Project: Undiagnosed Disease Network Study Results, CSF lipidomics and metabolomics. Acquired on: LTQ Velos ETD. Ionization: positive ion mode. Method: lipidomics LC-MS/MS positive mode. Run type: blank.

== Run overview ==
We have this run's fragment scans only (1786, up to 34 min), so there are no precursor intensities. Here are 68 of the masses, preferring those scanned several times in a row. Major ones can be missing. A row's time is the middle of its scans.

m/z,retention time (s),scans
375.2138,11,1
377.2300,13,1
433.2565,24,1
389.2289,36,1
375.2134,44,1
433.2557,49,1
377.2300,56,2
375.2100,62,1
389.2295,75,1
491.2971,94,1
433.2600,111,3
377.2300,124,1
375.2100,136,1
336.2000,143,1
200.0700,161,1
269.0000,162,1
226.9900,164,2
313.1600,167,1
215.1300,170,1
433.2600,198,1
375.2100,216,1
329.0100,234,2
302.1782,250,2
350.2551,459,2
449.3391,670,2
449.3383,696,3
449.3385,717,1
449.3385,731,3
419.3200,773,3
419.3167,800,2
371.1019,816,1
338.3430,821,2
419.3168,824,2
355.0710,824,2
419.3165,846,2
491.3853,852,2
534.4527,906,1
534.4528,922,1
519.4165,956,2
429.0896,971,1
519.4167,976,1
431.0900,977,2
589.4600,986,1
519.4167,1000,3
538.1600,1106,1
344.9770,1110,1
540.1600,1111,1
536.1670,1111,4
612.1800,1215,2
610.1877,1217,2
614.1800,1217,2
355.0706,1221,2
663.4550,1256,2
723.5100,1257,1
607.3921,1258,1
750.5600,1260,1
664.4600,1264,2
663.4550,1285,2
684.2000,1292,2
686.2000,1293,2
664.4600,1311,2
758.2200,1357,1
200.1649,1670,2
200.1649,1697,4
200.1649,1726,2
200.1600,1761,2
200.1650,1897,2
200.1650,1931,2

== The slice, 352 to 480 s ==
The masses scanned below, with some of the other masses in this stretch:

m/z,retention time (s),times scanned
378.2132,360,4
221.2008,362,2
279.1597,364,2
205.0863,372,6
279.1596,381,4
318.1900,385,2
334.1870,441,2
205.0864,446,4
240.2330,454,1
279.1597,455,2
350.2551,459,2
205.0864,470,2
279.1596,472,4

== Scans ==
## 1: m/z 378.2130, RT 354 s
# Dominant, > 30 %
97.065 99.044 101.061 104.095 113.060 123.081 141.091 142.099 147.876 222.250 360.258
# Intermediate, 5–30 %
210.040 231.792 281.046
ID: Ion formula probably C17H32NO8+. This spectrum alone may not be enough to confirm it.
Assigned peaks: m/z 97.065 C6H9O+ | m/z 99.044 C5H7O2+ | m/z 101.061 C5H9O2+ | m/z 113.060 C6H9O2+ | m/z 123.081 C8H11O+ | m/z 141.091 C8H13O2+

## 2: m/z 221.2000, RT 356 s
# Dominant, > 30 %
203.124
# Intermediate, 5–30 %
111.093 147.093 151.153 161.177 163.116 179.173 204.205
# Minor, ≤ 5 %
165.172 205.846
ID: Small ions: 161.177 C7H21N4+. No formula scored well. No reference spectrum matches.

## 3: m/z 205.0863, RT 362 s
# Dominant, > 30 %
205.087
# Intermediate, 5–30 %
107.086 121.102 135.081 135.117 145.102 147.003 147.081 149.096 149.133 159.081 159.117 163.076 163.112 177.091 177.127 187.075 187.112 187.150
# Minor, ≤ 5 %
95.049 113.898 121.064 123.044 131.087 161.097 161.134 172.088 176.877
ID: Ion formula probably C12H13O3+. A better scan would help confirm this.

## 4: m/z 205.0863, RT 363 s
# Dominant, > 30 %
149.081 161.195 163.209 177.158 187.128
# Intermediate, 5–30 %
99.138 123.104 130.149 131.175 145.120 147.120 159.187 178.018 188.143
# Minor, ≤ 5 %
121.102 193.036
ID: Ion formula probably C12H13O3+. A better scan would help confirm this. Much of the strong signal is not assigned to this ion.

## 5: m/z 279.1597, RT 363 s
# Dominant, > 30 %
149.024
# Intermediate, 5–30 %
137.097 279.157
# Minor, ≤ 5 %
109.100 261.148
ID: C16H23O4+; most likely C16H22O4 as [M+H]+. No structure assigned.
Assigned peaks: m/z 109.100 C8H13+ | m/z 137.097 C9H13O+ | m/z 149.024 C8H5O3+ | m/z 261.148 C16H21O3+ | m/z 279.157 precursor

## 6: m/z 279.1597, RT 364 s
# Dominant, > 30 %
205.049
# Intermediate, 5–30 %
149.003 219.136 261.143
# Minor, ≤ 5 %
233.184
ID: Composition C16H23O4+; not identified further. A better scan would help confirm this. Much of the strong signal is not assigned to this ion.

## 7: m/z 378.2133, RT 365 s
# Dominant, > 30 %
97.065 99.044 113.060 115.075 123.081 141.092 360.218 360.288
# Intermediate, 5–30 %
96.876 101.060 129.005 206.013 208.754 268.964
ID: Ion formula probably C17H32NO8+. This spectrum alone may not be enough to confirm it.
Assigned peaks: m/z 97.065 C6H9O+ | m/z 99.044 C5H7O2+ | m/z 101.060 C5H9O2+ | m/z 113.060 C6H9O2+ | m/z 115.075 C6H11O2+ | m/z 123.081 C8H11O+ | m/z 141.092 C8H13O2+

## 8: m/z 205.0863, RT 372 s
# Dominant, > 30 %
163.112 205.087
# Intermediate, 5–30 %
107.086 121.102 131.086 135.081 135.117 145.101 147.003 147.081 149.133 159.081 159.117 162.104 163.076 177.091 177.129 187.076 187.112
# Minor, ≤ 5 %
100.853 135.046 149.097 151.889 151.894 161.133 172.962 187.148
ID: Ion formula probably C12H13O3+. A better scan would help confirm this.

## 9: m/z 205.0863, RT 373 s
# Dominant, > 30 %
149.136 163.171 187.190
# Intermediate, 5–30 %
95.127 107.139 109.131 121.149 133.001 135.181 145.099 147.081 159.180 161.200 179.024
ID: Ion formula probably C12H13O3+. A better scan would help confirm this. Much of the strong signal is not assigned to this ion.

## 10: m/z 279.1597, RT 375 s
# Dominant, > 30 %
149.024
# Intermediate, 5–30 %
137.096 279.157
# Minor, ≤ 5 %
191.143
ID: Tentatively Dibutyl phthalate, CCCCOC(=O)c1ccccc1C(=O)OCCCC or a related isomer (C16H22O4, [M+H]+).
Assigned peaks: m/z 137.096 C9H13O+ | m/z 149.024 C8H5O3+ | m/z 191.143 C13H19O+ | m/z 279.157 precursor

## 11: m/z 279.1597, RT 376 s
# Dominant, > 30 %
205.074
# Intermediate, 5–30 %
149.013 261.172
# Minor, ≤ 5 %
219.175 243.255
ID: Composition C16H23O4+; not identified further. A better scan would help confirm this. Much of the strong signal is not assigned to this ion.

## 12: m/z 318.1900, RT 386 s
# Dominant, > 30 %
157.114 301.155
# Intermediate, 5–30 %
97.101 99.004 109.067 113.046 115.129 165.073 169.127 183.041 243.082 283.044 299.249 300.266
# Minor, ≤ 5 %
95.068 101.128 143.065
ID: Composition C15H28NO6+; not identified further. A better scan would help confirm this. Much of the strong signal is not assigned to this ion.

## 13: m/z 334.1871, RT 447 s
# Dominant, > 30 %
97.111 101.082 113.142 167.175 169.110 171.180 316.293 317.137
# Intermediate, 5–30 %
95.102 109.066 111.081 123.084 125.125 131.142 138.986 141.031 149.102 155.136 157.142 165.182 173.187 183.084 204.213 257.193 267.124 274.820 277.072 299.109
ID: Small ions: 131.142 C8H19O+, 109.066 C7H9O+. No formula scored well. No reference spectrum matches.

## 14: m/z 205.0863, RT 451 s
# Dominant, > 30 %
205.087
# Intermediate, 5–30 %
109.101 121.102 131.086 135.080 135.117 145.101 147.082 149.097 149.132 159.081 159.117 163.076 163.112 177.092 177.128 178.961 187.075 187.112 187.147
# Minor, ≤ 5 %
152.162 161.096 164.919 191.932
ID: Ion formula probably C12H13O3+. A better scan would help confirm this.

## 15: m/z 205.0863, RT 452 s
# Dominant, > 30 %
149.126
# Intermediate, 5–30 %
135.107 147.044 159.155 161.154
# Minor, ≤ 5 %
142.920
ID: Composition C12H13O3+; not identified further. A better scan would help confirm this. Much of the strong signal is not assigned to this ion.

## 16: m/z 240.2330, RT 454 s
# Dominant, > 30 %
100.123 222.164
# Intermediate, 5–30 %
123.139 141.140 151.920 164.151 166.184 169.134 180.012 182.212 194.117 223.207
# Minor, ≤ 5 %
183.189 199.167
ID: Precursor loses NH3 to 223.207. No formula scored well. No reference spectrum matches.

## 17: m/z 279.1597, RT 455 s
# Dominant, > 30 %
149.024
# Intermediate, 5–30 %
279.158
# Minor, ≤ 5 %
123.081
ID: Tentatively Dibutyl phthalate, CCCCOC(=O)c1ccccc1C(=O)OCCCC or a related isomer (C16H22O4, [M+H]+).
Assigned peaks: m/z 123.081 C8H11O+ | m/z 149.024 C8H5O3+ | m/z 279.158 precursor

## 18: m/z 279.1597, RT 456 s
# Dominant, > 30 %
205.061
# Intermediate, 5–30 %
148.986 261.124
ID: Composition C16H23O4+; not identified further. A better scan would help confirm this. Much of the strong signal is not assigned to this ion.

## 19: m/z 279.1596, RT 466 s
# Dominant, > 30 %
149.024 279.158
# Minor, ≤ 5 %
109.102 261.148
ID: Tentatively Dibutyl phthalate, CCCCOC(=O)c1ccccc1C(=O)OCCCC or a related isomer (C16H22O4, [M+H]+).
Assigned peaks: m/z 109.102 C8H13+ | m/z 149.024 C8H5O3+ | m/z 261.148 C16H21O3+ | m/z 279.158 precursor

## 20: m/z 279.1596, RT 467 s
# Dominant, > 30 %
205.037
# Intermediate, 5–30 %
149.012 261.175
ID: Composition C16H23O4+; not identified further. A better scan would help confirm this. Much of the strong signal is not assigned to this ion.

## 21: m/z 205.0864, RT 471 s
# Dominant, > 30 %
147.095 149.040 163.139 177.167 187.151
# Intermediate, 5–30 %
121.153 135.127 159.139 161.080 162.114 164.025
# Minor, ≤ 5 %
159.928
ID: Ion formula probably C12H13O3+. A better scan would help confirm this. Much of the strong signal is not assigned to this ion.

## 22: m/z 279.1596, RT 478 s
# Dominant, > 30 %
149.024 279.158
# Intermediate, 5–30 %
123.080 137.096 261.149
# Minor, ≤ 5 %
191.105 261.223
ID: C16H23O4+; most likely C16H22O4 as [M+H]+. No structure assigned.
Ranked candidates for C16H22O4 [M+H]+: Dibutyl phthalate, CCCCOC(=O)c1ccccc1C(=O)OCCCC 29% | Diisobutyl phthalate, CC(C)COC(=O)c1ccccc1C(=O)OCC(C)C 12% | Octyl hydrogen phthalate, CCCCCCCCOC(=O)c1ccccc1C(=O)O 3% | other 56%
Assigned peaks: m/z 123.080 C8H11O+ | m/z 137.096 C9H13O+ | m/z 149.024 C8H5O3+ | m/z 261.149 C16H21O3+ | m/z 279.158 precursor

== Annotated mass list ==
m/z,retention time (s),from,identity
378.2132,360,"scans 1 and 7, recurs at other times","tentatively C17H32NO8+ (perhaps background, or a peak's tail)"
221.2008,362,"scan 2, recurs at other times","unassigned (perhaps background, or a peak's tail)"
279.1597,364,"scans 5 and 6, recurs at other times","probably C16H22O4 [M+H]+ (perhaps background, or a peak's tail)"
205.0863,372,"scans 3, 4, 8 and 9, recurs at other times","tentatively C12H13O3+ (perhaps background, or a peak's tail)"
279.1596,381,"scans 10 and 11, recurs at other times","tentatively Dibutyl phthalate or an isomer, C16H22O4 [M+H]+, usually a lab contaminant (perhaps background, or a peak's tail)"
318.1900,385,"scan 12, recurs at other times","probably C15H28NO6+ (the spectrum may be mixed) (perhaps background, or a peak's tail)"
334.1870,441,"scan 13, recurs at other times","unassigned (perhaps background, or a peak's tail)"
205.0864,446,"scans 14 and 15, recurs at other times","tentatively C12H13O3+ (perhaps background, or a peak's tail)"
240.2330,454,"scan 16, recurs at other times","unassigned (perhaps background, or a peak's tail)"
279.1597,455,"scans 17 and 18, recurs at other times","tentatively Dibutyl phthalate or an isomer, C16H22O4 [M+H]+, usually a lab contaminant (perhaps background, or a peak's tail)"
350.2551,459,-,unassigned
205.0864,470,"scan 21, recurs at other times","tentatively C12H13O3+ (the spectrum may be mixed) (perhaps background, or a peak's tail)"
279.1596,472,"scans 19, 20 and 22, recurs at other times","tentatively Dibutyl phthalate or an isomer, C16H22O4 [M+H]+, usually a lab contaminant (perhaps background, or a peak's tail)"